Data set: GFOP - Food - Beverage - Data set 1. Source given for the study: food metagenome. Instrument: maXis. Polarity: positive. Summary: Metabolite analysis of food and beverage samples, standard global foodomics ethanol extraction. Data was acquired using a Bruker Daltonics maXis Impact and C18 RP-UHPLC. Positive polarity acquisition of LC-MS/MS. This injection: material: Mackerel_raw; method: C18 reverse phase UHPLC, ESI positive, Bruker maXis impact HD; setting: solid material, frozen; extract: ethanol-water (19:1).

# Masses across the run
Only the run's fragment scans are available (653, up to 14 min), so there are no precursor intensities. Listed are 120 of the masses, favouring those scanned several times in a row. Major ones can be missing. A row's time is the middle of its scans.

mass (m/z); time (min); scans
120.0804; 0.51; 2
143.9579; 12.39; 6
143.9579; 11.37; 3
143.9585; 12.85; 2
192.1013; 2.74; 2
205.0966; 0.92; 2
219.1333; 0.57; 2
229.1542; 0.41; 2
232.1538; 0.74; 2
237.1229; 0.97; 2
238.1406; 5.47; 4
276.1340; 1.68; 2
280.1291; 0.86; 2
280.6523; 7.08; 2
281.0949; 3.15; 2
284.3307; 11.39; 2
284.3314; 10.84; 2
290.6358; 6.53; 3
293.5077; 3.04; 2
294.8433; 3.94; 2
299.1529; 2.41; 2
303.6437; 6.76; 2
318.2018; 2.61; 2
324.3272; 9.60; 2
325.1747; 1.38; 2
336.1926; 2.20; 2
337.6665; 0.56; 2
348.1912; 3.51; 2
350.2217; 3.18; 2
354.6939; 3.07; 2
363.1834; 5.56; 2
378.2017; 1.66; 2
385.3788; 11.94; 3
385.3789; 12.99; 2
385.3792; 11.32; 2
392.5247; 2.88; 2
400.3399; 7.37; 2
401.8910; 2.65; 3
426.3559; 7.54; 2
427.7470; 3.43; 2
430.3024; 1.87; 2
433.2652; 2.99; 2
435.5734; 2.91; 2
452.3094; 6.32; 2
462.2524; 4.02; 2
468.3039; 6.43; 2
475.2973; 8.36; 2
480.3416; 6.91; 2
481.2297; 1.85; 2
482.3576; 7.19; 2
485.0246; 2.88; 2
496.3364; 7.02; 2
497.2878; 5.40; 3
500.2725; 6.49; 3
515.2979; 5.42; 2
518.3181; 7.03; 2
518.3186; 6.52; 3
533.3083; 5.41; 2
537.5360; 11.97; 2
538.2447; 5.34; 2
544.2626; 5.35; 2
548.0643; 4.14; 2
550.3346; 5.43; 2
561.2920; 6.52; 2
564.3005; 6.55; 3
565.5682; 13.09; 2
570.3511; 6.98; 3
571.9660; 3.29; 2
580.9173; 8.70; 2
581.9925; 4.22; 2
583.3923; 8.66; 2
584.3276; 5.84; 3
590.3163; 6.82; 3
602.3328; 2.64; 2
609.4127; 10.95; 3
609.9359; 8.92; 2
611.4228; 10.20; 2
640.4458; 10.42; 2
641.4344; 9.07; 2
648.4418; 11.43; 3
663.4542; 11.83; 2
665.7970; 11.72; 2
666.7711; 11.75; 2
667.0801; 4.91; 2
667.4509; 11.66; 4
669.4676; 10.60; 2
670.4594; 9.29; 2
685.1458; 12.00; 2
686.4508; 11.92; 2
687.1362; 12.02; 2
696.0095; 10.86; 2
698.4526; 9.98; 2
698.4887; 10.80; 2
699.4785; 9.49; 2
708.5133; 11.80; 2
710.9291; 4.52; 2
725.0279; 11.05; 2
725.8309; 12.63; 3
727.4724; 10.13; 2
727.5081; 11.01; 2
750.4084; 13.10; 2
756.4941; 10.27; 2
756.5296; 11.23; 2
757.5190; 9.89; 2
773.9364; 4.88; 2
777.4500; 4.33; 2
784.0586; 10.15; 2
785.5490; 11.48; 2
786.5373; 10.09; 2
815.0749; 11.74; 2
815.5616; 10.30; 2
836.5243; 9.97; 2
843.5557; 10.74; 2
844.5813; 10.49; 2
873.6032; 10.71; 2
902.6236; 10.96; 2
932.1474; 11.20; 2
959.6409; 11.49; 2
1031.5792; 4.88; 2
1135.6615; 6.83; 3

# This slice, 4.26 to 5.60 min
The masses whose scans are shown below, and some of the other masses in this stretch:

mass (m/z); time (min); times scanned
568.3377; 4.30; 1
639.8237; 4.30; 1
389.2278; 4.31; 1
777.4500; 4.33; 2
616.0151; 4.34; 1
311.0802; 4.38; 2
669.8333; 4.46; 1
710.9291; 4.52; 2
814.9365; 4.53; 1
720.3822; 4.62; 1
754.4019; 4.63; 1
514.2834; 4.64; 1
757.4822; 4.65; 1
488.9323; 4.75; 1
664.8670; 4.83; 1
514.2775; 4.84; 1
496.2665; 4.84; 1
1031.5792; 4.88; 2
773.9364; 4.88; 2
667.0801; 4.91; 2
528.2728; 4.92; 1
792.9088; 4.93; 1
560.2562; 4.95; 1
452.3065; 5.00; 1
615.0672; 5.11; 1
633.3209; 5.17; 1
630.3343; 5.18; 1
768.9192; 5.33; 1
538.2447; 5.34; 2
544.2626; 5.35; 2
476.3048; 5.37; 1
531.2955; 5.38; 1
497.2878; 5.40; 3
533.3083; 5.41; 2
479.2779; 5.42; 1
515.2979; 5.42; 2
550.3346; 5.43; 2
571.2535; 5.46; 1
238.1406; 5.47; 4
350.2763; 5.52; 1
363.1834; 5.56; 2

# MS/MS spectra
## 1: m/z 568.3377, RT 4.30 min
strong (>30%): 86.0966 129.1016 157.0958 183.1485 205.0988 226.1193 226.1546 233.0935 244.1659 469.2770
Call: By mass alone: 86.0966 C5H12N+. No confident formula. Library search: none.

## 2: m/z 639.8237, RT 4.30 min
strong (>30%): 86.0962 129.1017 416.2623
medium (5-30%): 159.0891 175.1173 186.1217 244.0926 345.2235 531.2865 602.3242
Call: By mass alone: 86.0962 C5H12N+. Often a marker: 86.0962 (leucine or isoleucine immonium); isomers are possible. No confident formula. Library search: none.

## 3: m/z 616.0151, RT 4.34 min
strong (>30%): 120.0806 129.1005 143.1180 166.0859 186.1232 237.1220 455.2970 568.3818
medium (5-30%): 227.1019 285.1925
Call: No confident formula. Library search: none.

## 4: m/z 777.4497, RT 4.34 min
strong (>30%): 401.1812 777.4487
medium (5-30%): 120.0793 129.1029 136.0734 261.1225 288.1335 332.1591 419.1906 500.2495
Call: By mass alone: 129.1029 C6H13N2O+. No confident formula. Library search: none.

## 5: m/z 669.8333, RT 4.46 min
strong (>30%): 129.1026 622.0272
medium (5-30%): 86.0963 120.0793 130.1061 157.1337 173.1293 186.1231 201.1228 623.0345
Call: By mass alone: 86.0963 C5H12N+. Often a marker: 86.0963 (leucine or isoleucine immonium); isomers are possible. No confident formula. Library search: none.

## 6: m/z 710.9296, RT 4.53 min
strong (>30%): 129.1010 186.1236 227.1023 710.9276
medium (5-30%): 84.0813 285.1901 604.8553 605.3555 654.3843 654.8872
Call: By mass alone: 84.0813 C5H10N+. Often a marker: 84.0813 (lysine or pipecolate immonium); isomers are possible. No confident formula. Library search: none.

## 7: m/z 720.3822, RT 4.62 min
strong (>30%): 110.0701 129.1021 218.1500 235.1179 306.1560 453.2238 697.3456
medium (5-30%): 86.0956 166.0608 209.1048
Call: By mass alone: 86.0956 C5H12N+. Often a marker: 86.0956 (leucine or isoleucine immonium); isomers are possible. No confident formula. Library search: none.

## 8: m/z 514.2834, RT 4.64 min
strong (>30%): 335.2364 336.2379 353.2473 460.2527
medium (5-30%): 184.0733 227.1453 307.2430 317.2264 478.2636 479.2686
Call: Tentatively 7-oxo-taurodeoxycholate, CC(CCC(=O)NCCS(=O)(=O)O)C1CCC2C3C(=O)CC4CC(O)CCC4(C)C3CC(O)C12C or a related isomer (C26H43NO7S, [M+H]+). Estimated probability 0.50. Likely class: Steroids and steroid derivatives.
Chance of each structure for C26H43NO7S [M+H]+: 7-oxo-taurodeoxycholate, CC(CCC(=O)NCCS(=O)(=O)O)C1CCC2C3C(=O)CC4CC(O)CCC4(C)C3CC(O)C12C (24%); CC(CCC(=O)NCCS(=O)(=O)O)C1CCC23C4C(CC(O)C12C)C1(C)CCC(O)CC1CC43O (7%); CC(CCC(=O)NCCS(=O)(=O)O)C1CCC2C3C(=O)C(O)C4CC(O)CCC4(C)C3CCC12C (in silico) (3%); something else (66%)
Fragment ions: m/z 478.2636 C26H40NO5S+ loss of 2 H2O; m/z 460.2527 C26H38NO4S+ loss of 3 H2O; m/z 227.1453 C13H23OS+

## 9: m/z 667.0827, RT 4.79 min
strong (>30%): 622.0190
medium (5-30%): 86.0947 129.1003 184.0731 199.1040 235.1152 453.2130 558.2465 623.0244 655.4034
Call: Mass differences fit C2H7N to 622.0190. By mass alone: 86.0947 C5H12N+. No confident formula. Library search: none.

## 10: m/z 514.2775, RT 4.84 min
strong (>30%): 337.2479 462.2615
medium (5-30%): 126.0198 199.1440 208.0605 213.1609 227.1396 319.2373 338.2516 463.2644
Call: Ion formula C26H44NO7S+; adduct and structure open.

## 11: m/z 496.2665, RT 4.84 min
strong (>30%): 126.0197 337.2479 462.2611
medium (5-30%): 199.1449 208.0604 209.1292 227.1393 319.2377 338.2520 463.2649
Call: Ion formula probably C26H42NO6S+. Estimated probability 0.77. Likely class: Steroids and steroid derivatives.
Fragment ions: m/z 337.2479 C24H33O+; m/z 319.2377 C24H31+; m/z 227.1393 C16H19O+; m/z 209.1292 C16H17+; m/z 199.1449 C15H19+; m/z 126.0197 C2H8NO3S+

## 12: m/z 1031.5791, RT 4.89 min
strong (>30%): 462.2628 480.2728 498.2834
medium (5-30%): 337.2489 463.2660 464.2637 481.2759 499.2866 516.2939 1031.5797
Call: Ion formula C52H91N2O14S2+; adduct and structure open. Estimated probability 1.00. Likely class: Steroids and steroid derivatives.

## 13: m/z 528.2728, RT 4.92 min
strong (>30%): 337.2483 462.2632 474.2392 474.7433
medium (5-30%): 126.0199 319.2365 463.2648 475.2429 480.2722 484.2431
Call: Mass differences fit CH4S to 480.2722, 3 H2O to 474.2392. No confident formula. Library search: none.

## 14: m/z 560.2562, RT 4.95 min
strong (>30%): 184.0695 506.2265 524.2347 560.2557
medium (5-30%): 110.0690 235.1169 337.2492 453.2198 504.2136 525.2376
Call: Mass differences fit 2 H2O to 524.2347, 3 H2O to 506.2265. No confident formula. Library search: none.

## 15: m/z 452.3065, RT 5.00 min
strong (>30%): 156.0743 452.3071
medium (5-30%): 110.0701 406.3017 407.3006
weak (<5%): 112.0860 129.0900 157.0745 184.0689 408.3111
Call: C24H42N3O5+; most likely C24H41N3O5 as [M+H]+. No structure assigned. Estimated probability 0.94.
Chance of each structure for C24H41N3O5 [M+H]+: O=C(O)CCCCCCCCCCCCCCCCC(=O)NC(Cc1cnc[nH]1)C(=O)O (in silico) (12%); O=C(CCCCCCCC1OC1CCCCCCCCO)NC(Cc1cnc[nH]1)C(=O)O (in silico) (4%); something else (84%)
Fragment ions: m/z 452.3071 C24H42N3O5+ (precursor); m/z 406.3017 C23H40N3O3+ loss of CH2O2; m/z 184.0689 C7H10N3O3+; m/z 157.0745 C10H9N2+; m/z 156.0743 C6H10N3O2+; m/z 129.0900 C7H13O2+; m/z 112.0860 C5H10N3+; m/z 110.0701 C5H8N3+

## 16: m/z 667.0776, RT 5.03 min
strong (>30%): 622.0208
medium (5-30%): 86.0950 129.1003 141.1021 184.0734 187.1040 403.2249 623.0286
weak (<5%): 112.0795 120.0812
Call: Mass differences fit C2H7N to 622.0208. By mass alone: 86.0950 C5H12N+. No confident formula. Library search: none.

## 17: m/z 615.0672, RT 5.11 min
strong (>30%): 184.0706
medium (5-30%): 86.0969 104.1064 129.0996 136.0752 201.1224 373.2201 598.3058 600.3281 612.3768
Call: By mass alone: 104.1064 C5H14NO+, 86.0969 C5H12N+. Often a marker: 104.1064 (choline); isomers are possible. No confident formula. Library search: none.

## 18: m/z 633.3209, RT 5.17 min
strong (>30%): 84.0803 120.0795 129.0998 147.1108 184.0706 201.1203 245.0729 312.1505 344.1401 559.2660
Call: By mass alone: 84.0803 C5H10N+. Often a marker: 84.0803 (lysine or pipecolate immonium); isomers are possible. No confident formula. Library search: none.

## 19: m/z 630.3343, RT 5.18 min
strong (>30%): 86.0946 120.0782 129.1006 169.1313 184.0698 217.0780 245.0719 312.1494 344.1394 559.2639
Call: By mass alone: 86.0946 C5H12N+. Often a marker: 86.0946 (leucine or isoleucine immonium); isomers are possible. No confident formula. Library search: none.

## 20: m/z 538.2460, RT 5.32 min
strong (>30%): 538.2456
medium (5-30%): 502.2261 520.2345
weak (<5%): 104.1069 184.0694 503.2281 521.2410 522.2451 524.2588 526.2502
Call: Mass differences fit H2O to 520.2345, 2 H2O to 502.2261. By mass alone: 104.1069 C5H14NO+. No confident formula. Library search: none.

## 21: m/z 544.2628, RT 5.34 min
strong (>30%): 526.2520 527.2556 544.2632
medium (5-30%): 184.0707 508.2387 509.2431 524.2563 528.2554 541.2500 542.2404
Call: Mass differences fit H2O to 526.2520, 2 H2O to 508.2387. Ranked ion formulas (unconfirmed): C28H38N3O8+, score 0.33. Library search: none.

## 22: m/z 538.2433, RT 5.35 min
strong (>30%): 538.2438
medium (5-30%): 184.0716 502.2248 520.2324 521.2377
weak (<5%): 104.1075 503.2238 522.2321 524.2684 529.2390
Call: Mass differences fit H2O to 520.2324, 2 H2O to 502.2248. By mass alone: 104.1075 C5H14NO+. Ranked ion formulas (unconfirmed): C27H40NO8S+, score 0.23. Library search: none.

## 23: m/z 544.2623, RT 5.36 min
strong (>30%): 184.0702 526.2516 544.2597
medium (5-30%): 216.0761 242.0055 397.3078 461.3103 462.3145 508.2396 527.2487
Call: Mass differences fit H2O to 526.2516, 2 H2O to 508.2396. No confident formula. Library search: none.

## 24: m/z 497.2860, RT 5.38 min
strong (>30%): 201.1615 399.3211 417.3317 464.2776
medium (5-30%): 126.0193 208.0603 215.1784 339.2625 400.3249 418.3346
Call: 5b-Cyprinol sulfate, CC(CCCC(CO)COS(=O)(=O)O)C1CCC2C3C(O)CC4CC(O)CCC4(C)C3CC(O)C12C or a close isomer (C27H48O8S, [M+H-2H2O]+). Estimated probability 0.95. Likely class: Steroids and steroid derivatives.
Chance of each structure for C27H48O8S [M+H-2H2O]+: 5b-Cyprinol sulfate, CC(CCCC(CO)COS(=O)(=O)O)C1CCC2C3C(O)CC4CC(O)CCC4(C)C3CC(O)C12C (28%); something else (72%)
Fragment ions: m/z 417.3317 C27H45O3+ loss of SO3; m/z 399.3211 C27H43O2+ loss of H2O4S; m/z 339.2625 C24H35O+; m/z 215.1784 C16H23+; m/z 201.1615 C15H21+

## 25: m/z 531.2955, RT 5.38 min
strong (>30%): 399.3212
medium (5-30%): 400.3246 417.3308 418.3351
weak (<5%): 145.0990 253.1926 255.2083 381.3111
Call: Ion formula C27H47O8S+; adduct and structure open. Some main peaks are unassigned, so the spectrum may be mixed.

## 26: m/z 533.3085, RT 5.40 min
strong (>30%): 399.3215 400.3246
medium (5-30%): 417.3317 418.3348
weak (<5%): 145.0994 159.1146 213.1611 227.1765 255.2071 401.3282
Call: Elutes with scan 24, and together they fit one molecule, C27H48O8S, as [M+H-2H2O]+ there and [M+H]+ here. So this ion is probably C27H49O8S+.
Chance of each structure for C27H48O8S [M+H]+: 5b-Cyprinol sulfate, CC(CCCC(CO)COS(=O)(=O)O)C1CCC2C3C(O)CC4CC(O)CCC4(C)C3CC(O)C12C (25%); CC(CCCC(CO)CO)C1CCC2C3C(O)CC4CC(OS(=O)(=O)O)CCC4(C)C3CC(O)C12C (9%); CC(CO)C(CCC(C)C1CCC2C3C(O)CC4CC(O)CCC4(C)C3CC(O)C12C)OS(=O)(=O)O (in silico) (3%); something else (63%)
Fragment ions: m/z 417.3317 C24H49O3S+; m/z 399.3215 C24H47O2S+; m/z 255.2071 C19H27+; m/z 213.1611 C16H21+

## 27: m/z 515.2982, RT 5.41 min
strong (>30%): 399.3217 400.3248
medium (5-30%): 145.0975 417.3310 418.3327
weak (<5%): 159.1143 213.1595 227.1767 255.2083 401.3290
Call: Comes out with scan 24, and the two masses fit one molecule, C27H48O8S, as [M+H-2H2O]+ there and [M+H-H2O]+ here. Likely 5b-Cyprinol sulfate, CC(CCCC(CO)COS(=O)(=O)O)C1CCC2C3C(O)CC4CC(O)CCC4(C)C3CC(O)C12C or a close isomer (C27H48O8S, [M+H-H2O]+). Estimated probability 0.86. Likely class: Steroids and steroid derivatives.
Chance of each structure for C27H48O8S [M+H-H2O]+: 5b-Cyprinol sulfate, CC(CCCC(CO)COS(=O)(=O)O)C1CCC2C3C(O)CC4CC(O)CCC4(C)C3CC(O)C12C (16%); CC(CCCC(CO)CO)C1CCC2C3C(O)CC4CC(OS(=O)(=O)O)CCC4(C)C3CC(O)C12C (4%); something else (80%)
Fragment ions: m/z 417.3310 C27H45O3+ loss of H2O4S; m/z 399.3217 C24H47O2S+; m/z 255.2083 C19H27+; m/z 227.1767 C17H23+; m/z 159.1143 C12H15+

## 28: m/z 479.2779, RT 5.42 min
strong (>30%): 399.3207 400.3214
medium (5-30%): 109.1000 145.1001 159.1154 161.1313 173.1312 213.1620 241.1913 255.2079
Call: C27H43O5S+; most likely C27H46O7S as [M+H-2H2O]+. No structure assigned. Estimated probability 0.80. Likely class: Steroids and steroid derivatives.
Fragment ions: m/z 399.3207 C27H43O2+ loss of SO3; m/z 255.2079 C19H27+; m/z 241.1913 C18H25+; m/z 213.1620 C16H21+; m/z 173.1312 C13H17+; m/z 161.1313 C12H17+; m/z 159.1154 C12H15+; m/z 145.1001 C11H13+; m/z 109.1000 C8H13+

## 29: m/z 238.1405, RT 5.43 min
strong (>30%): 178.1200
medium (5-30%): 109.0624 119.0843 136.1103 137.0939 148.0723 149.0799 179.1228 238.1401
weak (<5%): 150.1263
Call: C13H20NO3+; most likely C13H19NO3 as [M+H]+. No structure assigned. This scan alone may not settle the call. Estimated probability 0.78.
Fragment ions: m/z 238.1401 C13H20NO3+ (precursor); m/z 178.1200 C11H16NO+ loss of C2H4O2; m/z 150.1263 C10H16N+ loss of C3H4O3; m/z 137.0939 C9H13O+; m/z 136.1103 C9H14N+; m/z 119.0843 C9H11+; m/z 109.0624 C7H9O+

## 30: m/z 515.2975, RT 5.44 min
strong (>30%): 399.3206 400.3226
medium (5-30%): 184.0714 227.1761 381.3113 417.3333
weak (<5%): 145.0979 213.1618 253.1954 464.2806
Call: Elutes with scan 24, and together they fit one molecule, C27H48O8S, as [M+H-2H2O]+ there and [M+H-H2O]+ here. So this ion is probably C27H47O7S+.

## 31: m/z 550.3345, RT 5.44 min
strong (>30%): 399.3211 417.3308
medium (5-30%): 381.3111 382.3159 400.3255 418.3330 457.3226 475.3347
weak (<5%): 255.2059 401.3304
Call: Appears at about the same time as scan 24, and the two masses fit one molecule, C27H48O8S, as [M+H-2H2O]+ there and [M+NH4]+ here. So this ion is probably C27H52NO8S+.

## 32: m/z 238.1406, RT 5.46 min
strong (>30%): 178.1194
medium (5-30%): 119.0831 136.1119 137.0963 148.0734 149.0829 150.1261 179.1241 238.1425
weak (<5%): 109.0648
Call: C13H20NO3+; most likely C13H19NO3 as [M+H]+. No structure assigned. Estimated probability 0.85.
Fragment ions: m/z 238.1425 C13H20NO3+ (precursor); m/z 178.1194 C11H16NO+ loss of C2H4O2; m/z 150.1261 C10H16N+ loss of C3H4O3; m/z 148.0734 C9H10NO+ loss of C4H10O2; m/z 137.0963 C9H13O+; m/z 136.1119 C9H14N+; m/z 119.0831 C9H11+; m/z 109.0648 C7H9O+

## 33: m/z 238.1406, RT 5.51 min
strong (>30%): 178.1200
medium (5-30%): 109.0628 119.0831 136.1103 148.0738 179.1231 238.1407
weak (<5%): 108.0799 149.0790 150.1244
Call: C13H20NO3+; most likely C13H19NO3 as [M+H]+. No structure assigned. This scan alone may not settle the call. Estimated probability 0.78.
Fragment ions: m/z 238.1407 C13H20NO3+ (precursor); m/z 178.1200 C11H16NO+ loss of C2H4O2; m/z 148.0738 C9H10NO+ loss of C4H10O2; m/z 136.1103 C9H14N+; m/z 119.0831 C9H11+; m/z 109.0628 C7H9O+

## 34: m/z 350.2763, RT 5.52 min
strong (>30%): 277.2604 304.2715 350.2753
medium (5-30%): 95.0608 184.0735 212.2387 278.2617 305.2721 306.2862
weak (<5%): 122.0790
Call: C20H36N3O2+; most likely C20H35N3O2 as [M+H]+. No structure assigned. Estimated probability 0.95.
Fragment ions: m/z 350.2753 C20H36N3O2+ (precursor); m/z 306.2862 C19H36N3+ loss of CO2; m/z 304.2715 C19H34N3+ loss of CH2O2; m/z 277.2604 C18H33N2+ loss of C2H3NO2; m/z 95.0608 C5H7N2+

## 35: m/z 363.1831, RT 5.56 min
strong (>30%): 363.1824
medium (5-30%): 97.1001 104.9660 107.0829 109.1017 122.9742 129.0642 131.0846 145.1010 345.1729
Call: Mass differences fit H2O to 345.1729. By mass alone: 109.1017 C8H13+, 97.1001 C7H13+. No confident formula. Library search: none.

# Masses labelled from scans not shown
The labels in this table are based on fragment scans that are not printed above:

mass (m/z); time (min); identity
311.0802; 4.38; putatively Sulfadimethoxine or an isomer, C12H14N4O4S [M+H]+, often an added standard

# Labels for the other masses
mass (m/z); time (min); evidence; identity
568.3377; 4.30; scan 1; not assigned
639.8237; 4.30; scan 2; not assigned
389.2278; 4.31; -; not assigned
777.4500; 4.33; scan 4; not assigned
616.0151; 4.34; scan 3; not assigned
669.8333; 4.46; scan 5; not assigned
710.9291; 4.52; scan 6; not assigned
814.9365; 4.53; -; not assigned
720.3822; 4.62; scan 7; not assigned
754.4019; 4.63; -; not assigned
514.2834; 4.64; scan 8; tentatively 7-oxo-taurodeoxycholate or an isomer, C26H43NO7S [M+H]+
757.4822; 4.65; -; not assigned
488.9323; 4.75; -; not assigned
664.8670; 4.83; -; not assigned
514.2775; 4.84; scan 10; probably C26H44NO7S+
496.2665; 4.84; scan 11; tentatively C26H42NO6S+
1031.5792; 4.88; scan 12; C52H91N2O14S2+
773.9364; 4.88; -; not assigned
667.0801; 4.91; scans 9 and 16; not assigned
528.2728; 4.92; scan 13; not assigned
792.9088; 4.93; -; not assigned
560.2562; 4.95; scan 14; not assigned
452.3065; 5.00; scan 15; probably C24H41N3O5 [M+H]+
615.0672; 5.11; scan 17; not assigned
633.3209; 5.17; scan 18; not assigned
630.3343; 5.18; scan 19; not assigned
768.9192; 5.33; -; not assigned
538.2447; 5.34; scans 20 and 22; not assigned
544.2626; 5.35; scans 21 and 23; not assigned
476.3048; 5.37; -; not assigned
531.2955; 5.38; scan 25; probably C27H47O8S+ (the spectrum may be mixed)
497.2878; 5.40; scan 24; 5b-Cyprinol sulfate or an isomer, C27H48O8S [M+H-2H2O]+
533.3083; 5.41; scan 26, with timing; probably [M+H]+ of the molecule that gives 497.2878 (5b-Cyprinol sulfate or an isomer)
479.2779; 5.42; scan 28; probably C27H46O7S [M+H-2H2O]+
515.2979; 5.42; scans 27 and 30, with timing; probably [M+H-H2O]+ of the molecule that gives 497.2878 (5b-Cyprinol sulfate or an isomer)
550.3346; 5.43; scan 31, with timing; probably [M+NH4]+ of the molecule that gives 497.2878 (5b-Cyprinol sulfate or an isomer)
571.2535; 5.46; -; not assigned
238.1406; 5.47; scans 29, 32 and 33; probably C13H19NO3 [M+H]+
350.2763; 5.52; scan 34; probably C20H35N3O2 [M+H]+
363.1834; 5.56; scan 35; not assigned

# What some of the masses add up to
- At 5.40 min, 4 masses probably come from one molecule, 5b-Cyprinol sulfate or an isomer (C27H48O8S): 497.2878 [M+H-2H2O]+, 533.3083 [M+H]+, 550.3346 [M+NH4]+ and 515.2979 [M+H-H2O]+.